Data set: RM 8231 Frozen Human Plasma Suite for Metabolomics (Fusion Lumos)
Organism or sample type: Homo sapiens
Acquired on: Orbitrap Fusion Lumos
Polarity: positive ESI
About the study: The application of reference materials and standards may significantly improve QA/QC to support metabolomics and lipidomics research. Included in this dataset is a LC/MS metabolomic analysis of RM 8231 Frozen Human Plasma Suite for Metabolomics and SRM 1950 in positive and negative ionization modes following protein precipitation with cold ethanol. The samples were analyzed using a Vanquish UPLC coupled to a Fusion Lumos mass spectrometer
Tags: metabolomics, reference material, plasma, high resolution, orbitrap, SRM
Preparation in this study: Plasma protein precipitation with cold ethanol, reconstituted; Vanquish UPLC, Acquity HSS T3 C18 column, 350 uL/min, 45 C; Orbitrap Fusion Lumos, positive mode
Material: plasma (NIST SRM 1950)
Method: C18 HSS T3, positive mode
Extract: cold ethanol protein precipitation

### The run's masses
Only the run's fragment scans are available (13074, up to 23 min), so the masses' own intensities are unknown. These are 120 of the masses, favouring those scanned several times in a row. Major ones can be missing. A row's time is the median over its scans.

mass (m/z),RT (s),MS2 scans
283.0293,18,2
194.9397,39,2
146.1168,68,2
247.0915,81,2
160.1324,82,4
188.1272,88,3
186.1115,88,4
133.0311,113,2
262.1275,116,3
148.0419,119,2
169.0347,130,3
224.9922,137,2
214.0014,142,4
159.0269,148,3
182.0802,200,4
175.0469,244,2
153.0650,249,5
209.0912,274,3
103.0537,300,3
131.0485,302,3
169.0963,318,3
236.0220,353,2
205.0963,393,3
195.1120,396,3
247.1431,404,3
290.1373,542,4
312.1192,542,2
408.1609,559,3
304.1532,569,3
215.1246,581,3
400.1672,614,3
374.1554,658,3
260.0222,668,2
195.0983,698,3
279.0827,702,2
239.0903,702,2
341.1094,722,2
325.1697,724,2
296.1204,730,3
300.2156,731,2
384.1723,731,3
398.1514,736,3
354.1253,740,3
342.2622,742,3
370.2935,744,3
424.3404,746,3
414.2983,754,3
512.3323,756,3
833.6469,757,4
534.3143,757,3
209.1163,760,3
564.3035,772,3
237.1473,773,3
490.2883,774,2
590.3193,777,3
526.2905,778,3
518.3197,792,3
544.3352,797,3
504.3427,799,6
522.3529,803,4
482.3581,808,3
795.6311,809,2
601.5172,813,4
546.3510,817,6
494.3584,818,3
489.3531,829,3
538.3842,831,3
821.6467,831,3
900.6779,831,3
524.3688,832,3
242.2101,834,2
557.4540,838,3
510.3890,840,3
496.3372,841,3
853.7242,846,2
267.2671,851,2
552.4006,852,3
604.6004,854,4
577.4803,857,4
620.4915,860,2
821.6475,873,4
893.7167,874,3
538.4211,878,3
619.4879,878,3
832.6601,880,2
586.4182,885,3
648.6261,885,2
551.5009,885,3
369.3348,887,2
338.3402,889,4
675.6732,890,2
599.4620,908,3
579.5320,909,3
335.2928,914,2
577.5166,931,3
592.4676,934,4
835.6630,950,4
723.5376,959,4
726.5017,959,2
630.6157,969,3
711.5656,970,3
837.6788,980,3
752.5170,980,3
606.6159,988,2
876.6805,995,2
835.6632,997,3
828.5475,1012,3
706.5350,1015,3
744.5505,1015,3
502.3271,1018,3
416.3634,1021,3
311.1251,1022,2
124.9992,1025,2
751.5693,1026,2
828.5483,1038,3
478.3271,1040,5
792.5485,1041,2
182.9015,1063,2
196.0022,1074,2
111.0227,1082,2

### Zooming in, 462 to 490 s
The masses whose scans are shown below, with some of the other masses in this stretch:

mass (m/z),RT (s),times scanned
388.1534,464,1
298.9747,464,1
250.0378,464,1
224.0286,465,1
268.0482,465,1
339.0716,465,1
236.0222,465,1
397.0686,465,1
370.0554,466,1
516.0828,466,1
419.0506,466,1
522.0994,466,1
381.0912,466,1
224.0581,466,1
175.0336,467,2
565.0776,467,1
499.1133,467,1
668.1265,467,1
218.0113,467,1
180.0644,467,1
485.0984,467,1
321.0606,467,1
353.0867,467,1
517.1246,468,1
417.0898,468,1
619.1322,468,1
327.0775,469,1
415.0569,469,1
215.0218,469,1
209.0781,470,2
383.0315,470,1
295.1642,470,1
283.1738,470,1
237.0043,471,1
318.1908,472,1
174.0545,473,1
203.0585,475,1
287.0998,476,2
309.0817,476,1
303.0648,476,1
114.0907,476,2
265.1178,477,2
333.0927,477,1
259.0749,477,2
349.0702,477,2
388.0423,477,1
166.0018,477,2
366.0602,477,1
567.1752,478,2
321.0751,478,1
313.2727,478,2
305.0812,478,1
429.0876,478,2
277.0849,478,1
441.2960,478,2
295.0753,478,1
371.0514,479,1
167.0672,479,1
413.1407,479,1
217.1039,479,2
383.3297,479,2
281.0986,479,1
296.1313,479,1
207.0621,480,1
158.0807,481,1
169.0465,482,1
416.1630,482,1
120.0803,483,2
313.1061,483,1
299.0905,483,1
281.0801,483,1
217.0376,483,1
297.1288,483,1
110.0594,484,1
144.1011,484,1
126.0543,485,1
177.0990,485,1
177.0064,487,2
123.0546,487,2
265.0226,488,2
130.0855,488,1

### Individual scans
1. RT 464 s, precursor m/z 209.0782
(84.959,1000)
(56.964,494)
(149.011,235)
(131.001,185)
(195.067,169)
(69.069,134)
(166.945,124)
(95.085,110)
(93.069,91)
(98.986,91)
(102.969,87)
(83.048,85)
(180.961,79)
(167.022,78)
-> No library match. No confident formula. Small ions: 95.085 C7H11+, 93.069 C7H9+, 83.048 C5H7O+, 69.069 C5H9+.

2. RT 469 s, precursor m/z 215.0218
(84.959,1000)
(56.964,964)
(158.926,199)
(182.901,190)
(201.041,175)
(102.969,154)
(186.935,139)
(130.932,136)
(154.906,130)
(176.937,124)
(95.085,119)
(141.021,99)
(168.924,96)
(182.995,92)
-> Reads as calcium adduct ion (CaC7H11O5+).

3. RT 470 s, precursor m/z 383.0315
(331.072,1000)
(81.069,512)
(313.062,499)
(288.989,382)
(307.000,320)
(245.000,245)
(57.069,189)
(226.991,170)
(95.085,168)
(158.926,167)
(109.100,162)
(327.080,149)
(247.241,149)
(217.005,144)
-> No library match. No confident formula. Small ions: 109.100 C8H13+, 95.085 C7H11+, 81.069 C6H9+, 57.069 C4H9+.

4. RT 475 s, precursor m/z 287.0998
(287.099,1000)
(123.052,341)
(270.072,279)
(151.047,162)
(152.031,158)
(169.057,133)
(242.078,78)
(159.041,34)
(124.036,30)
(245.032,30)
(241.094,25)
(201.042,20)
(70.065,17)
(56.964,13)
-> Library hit: Phenylacetylglutamine; C13H16N2O4; [M+Na]+; NC(=O)CCC(NC(=O)Cc1ccccc1)C(=O)O. Compound class: Organic acids and derivatives / Carboxylic acids and derivatives.
Peak formulas, by exact mass:
- 287.099 = C13H16N2NaO4+ precursor
- 270.072 = C13H13NNaO4+ (NH3 lost)
- 169.057 = C5H10N2NaO3+
- 152.031 = C5H7NNaO3+
- 151.047 = C5H8N2NaO2+
- 123.052 = C4H8N2NaO+

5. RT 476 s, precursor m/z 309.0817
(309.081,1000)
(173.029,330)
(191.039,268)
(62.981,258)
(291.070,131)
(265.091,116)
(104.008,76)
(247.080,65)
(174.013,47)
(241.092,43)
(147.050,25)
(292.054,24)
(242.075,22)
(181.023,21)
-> Elutes with scan 4, and together they fit one molecule, C13H16N2O4, as [M+Na]+ there and [M+2Na-H]+ here. Without that clue: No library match. No confident formula. Mass differences fit H2O to 291.070, CO2 to 265.091.

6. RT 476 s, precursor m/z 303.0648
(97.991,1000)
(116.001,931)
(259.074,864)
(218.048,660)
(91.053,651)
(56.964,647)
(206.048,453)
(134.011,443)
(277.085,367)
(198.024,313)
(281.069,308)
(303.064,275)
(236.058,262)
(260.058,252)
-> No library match. Ranked ion formulas (unconfirmed): C13H17Cl2N2O2+ 0.71. The first would be C13H16Cl2N2O2 as [M+H]+. If C13H17Cl2N2O2+: assigned ions: 260.058 C12H16Cl2NO+, 259.074 C12H17Cl2N2+, 236.058 C10H16Cl2NO+, 218.048 C10H14Cl2N+, 206.048 C9H14Cl2N+, 91.053 C7H7+. Mass differences fit HNCO to 260.058, CO2 to 259.074.

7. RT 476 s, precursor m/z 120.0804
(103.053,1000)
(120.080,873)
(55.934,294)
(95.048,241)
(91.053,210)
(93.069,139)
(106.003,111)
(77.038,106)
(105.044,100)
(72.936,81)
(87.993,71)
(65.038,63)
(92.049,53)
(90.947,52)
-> The ion is C8H10N+. Possibly formed in the source.
Peak formulas, by exact mass:
- 120.080 = C8H10N+ precursor
- 103.053 = C8H7+ (NH3 lost)
- 93.069 = C7H9+ (HCN lost)
- 92.049 = C6H6N+ (C2H4 lost)
- 91.053 = C7H7+ (CH3N lost)
- 77.038 = C6H5+ (C2H5N lost)
- 65.038 = C5H5+ (C3H5N lost)

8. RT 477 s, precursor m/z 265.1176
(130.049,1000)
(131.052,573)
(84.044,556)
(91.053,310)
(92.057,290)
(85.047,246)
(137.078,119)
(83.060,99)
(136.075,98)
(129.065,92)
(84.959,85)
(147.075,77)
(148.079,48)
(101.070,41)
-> Appears at about the same time as scan 4, and the two masses fit one molecule, C13H16N2O4, as [M+Na]+ there and [M+H]+ here. [M+H]+ of C13H16N2O4: Phenylacetylglutamine, NC(=O)CCC(NC(=O)Cc1ccccc1)C(=O)O. Likely class: Carboxylic acids and derivatives.
Chance of each structure for C13H16N2O4 [M+H]+:
- Phenylacetylglutamine, NC(=O)CCC(NC(=O)Cc1ccccc1)C(=O)O (100%)
- other (0%)
Peak formulas, by exact mass:
- 147.075 = C5H11N2O3+
- 136.075 = C8H10NO+
- 130.049 = C5H8NO3+
- 129.065 = C5H9N2O2+
- 101.070 = C4H9N2O+
- 91.053 = C7H7+ benzyl/tropylium
- 84.044 = C4H6NO+
- 83.060 = C4H7N2+

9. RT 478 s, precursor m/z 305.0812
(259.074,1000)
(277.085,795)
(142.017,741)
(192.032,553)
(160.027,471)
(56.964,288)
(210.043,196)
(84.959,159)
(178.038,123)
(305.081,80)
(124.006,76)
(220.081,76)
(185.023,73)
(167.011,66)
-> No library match. No confident formula. Mass differences fit CO to 277.085, CH2O2 to 259.074.

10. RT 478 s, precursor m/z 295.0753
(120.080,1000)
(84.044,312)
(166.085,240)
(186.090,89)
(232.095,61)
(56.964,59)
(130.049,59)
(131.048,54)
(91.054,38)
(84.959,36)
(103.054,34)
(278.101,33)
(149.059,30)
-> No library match. Ranked ion formulas (unconfirmed): C9H15N2O9+ 0.15. Small ions: 166.085 C9H12NO2+, 130.049 C5H8NO3+, 120.080 C8H10N+, 84.044 C4H6NO+. Often a marker: 120.080 (phenylalanine immonium), 84.044 (glutamate or glutamine fragment); isomers are possible.

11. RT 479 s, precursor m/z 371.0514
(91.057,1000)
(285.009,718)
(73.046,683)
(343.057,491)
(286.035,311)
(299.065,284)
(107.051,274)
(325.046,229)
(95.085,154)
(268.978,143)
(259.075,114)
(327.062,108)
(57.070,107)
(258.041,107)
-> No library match. No confident formula. Mass differences fit CO to 343.057, CO2 to 327.062. Small ions: 95.085 C7H11+, 57.070 C4H9+.

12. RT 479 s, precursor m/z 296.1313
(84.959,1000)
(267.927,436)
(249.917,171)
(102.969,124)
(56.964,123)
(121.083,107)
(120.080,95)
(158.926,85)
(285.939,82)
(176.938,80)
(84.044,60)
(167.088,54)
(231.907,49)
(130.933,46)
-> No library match. No confident formula. Small ions: 120.080 C8H10N+, 84.044 C4H6NO+.

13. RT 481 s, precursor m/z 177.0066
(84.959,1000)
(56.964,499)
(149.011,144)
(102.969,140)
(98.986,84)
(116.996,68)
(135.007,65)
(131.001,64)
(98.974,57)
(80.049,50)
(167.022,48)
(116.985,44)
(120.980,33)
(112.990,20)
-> Reads as calcium adduct ion (CaC4H9O5+).

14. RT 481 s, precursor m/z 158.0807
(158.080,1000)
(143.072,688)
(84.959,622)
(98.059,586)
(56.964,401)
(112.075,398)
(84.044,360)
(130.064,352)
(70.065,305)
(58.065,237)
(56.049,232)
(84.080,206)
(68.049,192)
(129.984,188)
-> C7H12NO3+; most likely C7H11NO3 as [M+H]+. No structure assigned.
Peak formulas, by exact mass:
- 158.080 = C7H12NO3+ precursor
- 112.075 = C6H10NO+ (CH2O2 lost)
- 98.059 = C5H8NO+ (C2H4O2 lost)
- 84.080 = C5H10N+ (C2H2O3 lost)
- 84.044 = C4H6NO+ (C3H6O2 lost)
- 70.065 = C4H8N+ (C3H4O3 lost)
- 68.049 = C4H6N+ (C3H6O3 lost)
- 58.065 = C3H8N+
- 56.049 = C3H6N+

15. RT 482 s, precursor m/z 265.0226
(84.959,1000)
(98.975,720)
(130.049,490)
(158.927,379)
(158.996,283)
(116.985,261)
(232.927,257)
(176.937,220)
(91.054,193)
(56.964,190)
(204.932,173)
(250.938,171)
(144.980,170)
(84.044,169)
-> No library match. No confident formula. Mass differences fit C6H12O6 to 84.959. Small ions: 130.049 C5H8NO3+, 84.044 C4H6NO+. Often a marker: 84.044 (glutamate or glutamine fragment); isomers are possible.

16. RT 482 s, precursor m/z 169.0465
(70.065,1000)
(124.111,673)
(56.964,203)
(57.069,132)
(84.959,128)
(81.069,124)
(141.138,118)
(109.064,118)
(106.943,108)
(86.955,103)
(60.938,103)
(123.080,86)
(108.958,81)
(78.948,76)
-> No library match. No confident formula. Small ions: 109.064 C7H9O+, 57.069 C4H9+.

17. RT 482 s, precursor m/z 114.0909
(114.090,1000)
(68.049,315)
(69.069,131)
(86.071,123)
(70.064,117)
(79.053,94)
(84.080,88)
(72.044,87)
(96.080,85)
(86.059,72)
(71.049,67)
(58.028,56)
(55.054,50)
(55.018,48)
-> C6H12NO+; most likely C6H11NO as [M+H]+. No structure assigned.
Chance of each structure for C6H11NO [M+H]+:
- Caprolactam, OC1=NCCCCC1 (33%)
- 2-imino-4-methylpentanal, CC(C)CC(=N)C=O (5%)
- 2-iminohexanal, CCCCC(=N)C=O (5%)
- other (57%)
Peak formulas, by exact mass:
- 114.090 = C6H12NO+ precursor
- 96.080 = C6H10N+ (H2O lost)
- 86.059 = C4H8NO+ (C2H4 lost)
- 84.080 = C5H10N+ (CH2O lost)
- 79.053 = C6H7+ (H2O + NH3 lost)
- 72.044 = C3H6NO+ (C3H6 lost)
- 71.049 = C4H7O+ (C2H5N lost)
- 70.064 = C4H8N+ (C2H4O lost)
- 69.069 = C5H9+ (CH3NO lost)
- 68.049 = C4H6N+ (C2H6O lost)
- 58.028 = C2H4NO+ (C4H8 lost)
- 55.054 = C4H7+ (C2H5NO lost)
- 55.018 = C3H3O+ (C3H9N lost)

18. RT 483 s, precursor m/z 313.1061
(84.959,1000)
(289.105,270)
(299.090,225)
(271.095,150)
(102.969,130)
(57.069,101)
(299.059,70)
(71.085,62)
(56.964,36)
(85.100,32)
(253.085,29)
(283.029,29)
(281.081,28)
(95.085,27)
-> Ion formula probably C18H17O5+. The call may need more than this one scan. Much of the strong signal is not assigned to this ion.

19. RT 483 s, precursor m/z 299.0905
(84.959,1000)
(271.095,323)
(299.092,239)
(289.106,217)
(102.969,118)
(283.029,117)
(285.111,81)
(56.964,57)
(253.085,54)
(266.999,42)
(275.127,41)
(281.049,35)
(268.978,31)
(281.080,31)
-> Reads as calcium adduct ion (CaC11H19N2O5+).

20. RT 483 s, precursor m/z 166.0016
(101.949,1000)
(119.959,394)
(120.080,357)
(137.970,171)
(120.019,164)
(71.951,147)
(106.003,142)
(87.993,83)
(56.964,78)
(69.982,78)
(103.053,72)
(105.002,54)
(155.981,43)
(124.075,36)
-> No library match. No confident formula. Mass differences fit C2H4 to 137.970, C2H6O to 119.959.

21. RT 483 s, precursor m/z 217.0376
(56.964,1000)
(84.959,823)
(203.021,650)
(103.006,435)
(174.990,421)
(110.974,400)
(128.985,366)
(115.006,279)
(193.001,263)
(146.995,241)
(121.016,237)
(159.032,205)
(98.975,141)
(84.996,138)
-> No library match. No confident formula. Mass differences fit C3H6 to 174.990, C5H8O4 to 84.996.

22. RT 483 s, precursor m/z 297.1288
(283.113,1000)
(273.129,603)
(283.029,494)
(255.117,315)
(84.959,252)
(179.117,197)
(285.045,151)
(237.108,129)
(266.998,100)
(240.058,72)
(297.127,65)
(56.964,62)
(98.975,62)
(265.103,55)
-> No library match. No confident formula. Mass differences fit C2H2O to 255.117, C2H4O2 to 237.108.

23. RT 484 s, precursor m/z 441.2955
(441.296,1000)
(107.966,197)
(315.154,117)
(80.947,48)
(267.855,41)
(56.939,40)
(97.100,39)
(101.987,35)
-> Ion formula probably C26H42NaO4+.

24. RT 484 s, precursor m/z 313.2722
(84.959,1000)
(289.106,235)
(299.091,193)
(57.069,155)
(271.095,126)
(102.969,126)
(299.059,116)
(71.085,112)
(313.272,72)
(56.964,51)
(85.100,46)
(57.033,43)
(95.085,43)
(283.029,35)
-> Ion formula probably C19H37O3+. Much of the strong signal is not assigned to this ion.

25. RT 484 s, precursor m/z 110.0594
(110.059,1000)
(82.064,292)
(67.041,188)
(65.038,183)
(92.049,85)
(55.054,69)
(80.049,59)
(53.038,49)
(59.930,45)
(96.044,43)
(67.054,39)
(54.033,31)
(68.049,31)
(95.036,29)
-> The ion is C6H8NO+.
Peak formulas, by exact mass:
- 110.059 = C6H8NO+ precursor
- 96.044 = C5H6NO+ (CH2 lost)
- 92.049 = C6H6N+ (H2O lost)
- 82.064 = C5H8N+ (CO lost)
- 80.049 = C5H6N+ (CH2O lost)
- 68.049 = C4H6N+ (C2H2O lost)
- 67.054 = C5H7+ (HNCO lost)
- 65.038 = C5H5+ (CH3NO lost)
- 55.054 = C4H7+ (C2HNO lost)
- 54.033 = C3H4N+ (C3H4O lost)
- 53.038 = C4H5+ (C2H3NO lost)

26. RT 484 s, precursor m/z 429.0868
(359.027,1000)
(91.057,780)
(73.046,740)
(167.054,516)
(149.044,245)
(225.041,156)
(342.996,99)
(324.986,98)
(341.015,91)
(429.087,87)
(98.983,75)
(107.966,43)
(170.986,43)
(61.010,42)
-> Likely siloxane background ion.

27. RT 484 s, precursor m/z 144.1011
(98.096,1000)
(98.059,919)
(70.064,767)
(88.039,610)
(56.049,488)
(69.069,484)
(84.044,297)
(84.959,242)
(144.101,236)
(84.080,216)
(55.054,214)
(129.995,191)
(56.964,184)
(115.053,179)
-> The ion is C7H14NO2+.
Peak formulas, by exact mass:
- 144.101 = C7H14NO2+ precursor
- 98.096 = C6H12N+ (CH2O2 lost)
- 98.059 = C5H8NO+ (C2H6O lost)
- 88.039 = C3H6NO2+ (C4H8 lost)
- 84.080 = C5H10N+ (C2H4O2 lost)
- 84.044 = C4H6NO+ (C3H8O lost)
- 70.064 = C4H8N+ (C3H6O2 lost)
- 69.069 = C5H9+ (C2H5NO2 lost)
- 56.049 = C3H6N+ (C4H8O2 lost)
- 55.054 = C4H7+ (C3H7NO2 lost)

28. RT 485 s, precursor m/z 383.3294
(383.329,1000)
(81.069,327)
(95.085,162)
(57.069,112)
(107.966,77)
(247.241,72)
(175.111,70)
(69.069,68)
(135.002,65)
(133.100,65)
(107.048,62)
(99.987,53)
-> The ion is C27H43O+. Likely class: Steroids and steroid derivatives.
Peak formulas, by exact mass:
- 383.329 = C27H43O+ precursor
- 247.241 = C18H31+
- 175.111 = C12H15O+
- 133.100 = C10H13+
- 107.048 = C7H7O+
- 95.085 = C7H11+
- 81.069 = C6H9+
- 69.069 = C5H9+
- 57.069 = C4H9+

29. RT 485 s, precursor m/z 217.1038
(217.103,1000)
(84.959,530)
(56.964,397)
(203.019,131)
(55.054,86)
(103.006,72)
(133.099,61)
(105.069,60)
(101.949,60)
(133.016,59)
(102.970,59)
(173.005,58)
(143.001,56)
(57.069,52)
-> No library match. No confident formula. Small ions: 105.069 C8H9+, 57.069 C4H9+, 55.054 C4H7+.

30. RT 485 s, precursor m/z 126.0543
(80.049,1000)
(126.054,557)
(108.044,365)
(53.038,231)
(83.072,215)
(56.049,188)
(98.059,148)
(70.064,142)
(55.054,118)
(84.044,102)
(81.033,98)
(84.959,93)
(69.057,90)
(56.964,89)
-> The ion is C6H8NO2+.
Peak formulas, by exact mass:
- 126.054 = C6H8NO2+ precursor
- 108.044 = C6H6NO+ (H2O lost)
- 98.059 = C5H8NO+ (CO lost)
- 84.044 = C4H6NO+ (C2H2O lost)
- 81.033 = C5H5O+ (CH3NO lost)
- 80.049 = C5H6N+ (CH2O2 lost)
- 70.064 = C4H8N+ (C2O2 lost)
- 56.049 = C3H6N+ (C3H2O2 lost)
- 55.054 = C4H7+ (C2HNO2 lost)
- 53.038 = C4H5+ (C2H3NO2 lost)

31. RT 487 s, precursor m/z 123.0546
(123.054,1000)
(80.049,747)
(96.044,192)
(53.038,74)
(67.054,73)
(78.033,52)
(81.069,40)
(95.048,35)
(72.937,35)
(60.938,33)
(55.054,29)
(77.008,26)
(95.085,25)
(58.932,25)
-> [M+H]+ of C6H6N2O. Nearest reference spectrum Nicotinamide, c1ncccc1C(N)=O; the fit is partial, so an isomer is as likely. (Organoheterocyclic compounds / Pyridines and derivatives).
Peak formulas, by exact mass:
- 123.054 = C6H7N2O+ precursor
- 96.044 = C5H6NO+ (HCN lost)
- 80.049 = C5H6N+ (HNCO lost)
- 78.033 = C5H4N+ (CH3NO lost)
- 53.038 = C4H5+ (C2H2N2O lost)

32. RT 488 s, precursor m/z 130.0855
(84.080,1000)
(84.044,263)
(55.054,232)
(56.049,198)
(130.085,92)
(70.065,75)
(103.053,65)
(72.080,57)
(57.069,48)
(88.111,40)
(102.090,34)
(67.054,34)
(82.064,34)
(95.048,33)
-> The ion is C6H12NO2+.
Peak formulas, by exact mass:
- 130.085 = C6H12NO2+ precursor
- 84.080 = C5H10N+ (CH2O2 lost)
- 84.044 = C4H6NO+ (C2H6O lost)
- 72.080 = C4H10N+ (C2H2O2 lost)
- 70.065 = C4H8N+ (C2H4O2 lost)
- 57.069 = C4H9+ (C2H3NO2 lost)
- 56.049 = C3H6N+ (C3H6O2 lost)
- 55.054 = C4H7+ (C2H5NO2 lost)

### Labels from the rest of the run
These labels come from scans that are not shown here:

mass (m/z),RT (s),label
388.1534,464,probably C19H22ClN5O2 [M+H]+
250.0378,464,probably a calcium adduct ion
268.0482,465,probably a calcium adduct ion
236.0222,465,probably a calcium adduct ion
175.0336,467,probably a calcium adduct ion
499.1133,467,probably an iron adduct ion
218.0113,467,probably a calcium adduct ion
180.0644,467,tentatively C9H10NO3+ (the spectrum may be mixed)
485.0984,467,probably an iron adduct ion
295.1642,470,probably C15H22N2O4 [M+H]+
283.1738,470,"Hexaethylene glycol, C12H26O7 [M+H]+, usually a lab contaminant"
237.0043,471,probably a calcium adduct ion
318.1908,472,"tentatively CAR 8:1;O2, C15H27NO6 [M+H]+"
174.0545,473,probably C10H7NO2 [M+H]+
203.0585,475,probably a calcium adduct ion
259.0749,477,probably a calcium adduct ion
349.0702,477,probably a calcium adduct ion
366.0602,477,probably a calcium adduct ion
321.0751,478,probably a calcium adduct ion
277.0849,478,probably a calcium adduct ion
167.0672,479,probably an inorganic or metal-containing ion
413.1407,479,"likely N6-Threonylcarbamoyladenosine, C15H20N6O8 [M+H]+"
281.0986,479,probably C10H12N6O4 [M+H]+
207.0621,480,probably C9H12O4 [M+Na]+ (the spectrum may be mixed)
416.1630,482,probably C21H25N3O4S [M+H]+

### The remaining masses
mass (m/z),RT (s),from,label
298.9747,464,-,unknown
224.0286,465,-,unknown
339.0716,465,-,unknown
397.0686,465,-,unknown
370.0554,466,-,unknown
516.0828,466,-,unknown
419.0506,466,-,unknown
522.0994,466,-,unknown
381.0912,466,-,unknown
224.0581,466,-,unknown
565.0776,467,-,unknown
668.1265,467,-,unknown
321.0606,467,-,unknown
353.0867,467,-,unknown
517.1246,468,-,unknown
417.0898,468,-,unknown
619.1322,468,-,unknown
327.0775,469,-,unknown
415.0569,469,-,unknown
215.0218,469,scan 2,probably a calcium adduct ion
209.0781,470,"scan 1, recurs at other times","unknown (perhaps background, or a peak's tail)"
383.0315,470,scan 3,unknown
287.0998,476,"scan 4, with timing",probably [M+Na]+ of the molecule that gives 265.1178 (Phenylacetylglutamine)
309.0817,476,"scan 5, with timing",probably [M+2Na-H]+ of the molecule that gives 265.1178 (Phenylacetylglutamine)
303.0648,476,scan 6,unknown
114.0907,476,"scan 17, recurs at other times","probably C6H11NO [M+H]+ (perhaps background, or a peak's tail)"
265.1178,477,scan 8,"Phenylacetylglutamine, C13H16N2O4 [M+H]+"
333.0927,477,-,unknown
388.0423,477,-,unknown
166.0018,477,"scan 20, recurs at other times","unknown (perhaps background, or a peak's tail)"
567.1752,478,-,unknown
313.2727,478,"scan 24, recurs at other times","tentatively C19H37O3+ (the spectrum may be mixed) (perhaps background, or a peak's tail)"
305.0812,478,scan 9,unknown
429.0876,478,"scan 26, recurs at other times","probably a siloxane background ion (perhaps background, or a peak's tail)"
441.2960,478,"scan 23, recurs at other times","tentatively C26H42NaO4+ (perhaps background, or a peak's tail)"
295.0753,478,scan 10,unknown
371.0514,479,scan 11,unknown
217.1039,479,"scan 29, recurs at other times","unknown (perhaps background, or a peak's tail)"
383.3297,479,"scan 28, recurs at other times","C27H43O+ (perhaps background, or a peak's tail)"
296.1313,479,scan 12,unknown
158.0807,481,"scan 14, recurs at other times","probably C7H11NO3 [M+H]+ (perhaps background, or a peak's tail)"
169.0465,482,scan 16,unknown
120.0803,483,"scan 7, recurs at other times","C8H10N+ (perhaps background, or a peak's tail)"
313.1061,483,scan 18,tentatively C18H17O5+ (the spectrum may be mixed)
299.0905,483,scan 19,probably a calcium adduct ion
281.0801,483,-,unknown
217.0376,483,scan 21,unknown
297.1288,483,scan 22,unknown
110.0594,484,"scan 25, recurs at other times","C6H8NO+ (perhaps background, or a peak's tail)"
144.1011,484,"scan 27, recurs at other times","C7H14NO2+ (perhaps background, or a peak's tail)"
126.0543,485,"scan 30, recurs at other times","C6H8NO2+ (perhaps background, or a peak's tail)"
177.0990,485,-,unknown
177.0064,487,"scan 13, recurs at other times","probably a calcium adduct ion (perhaps background, or a peak's tail)"
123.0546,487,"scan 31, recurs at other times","tentatively Nicotinamide or an isomer, C6H6N2O [M+H]+ (perhaps background, or a peak's tail)"
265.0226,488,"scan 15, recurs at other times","unknown (perhaps background, or a peak's tail)"
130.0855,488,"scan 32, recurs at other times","C6H12NO2+ (perhaps background, or a peak's tail)"

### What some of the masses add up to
- At 477 s, 3 masses probably come from one molecule, Phenylacetylglutamine (C13H16N2O4): 265.1178 [M+H]+, 287.0998 [M+Na]+ and 309.0817 [M+2Na-H]+.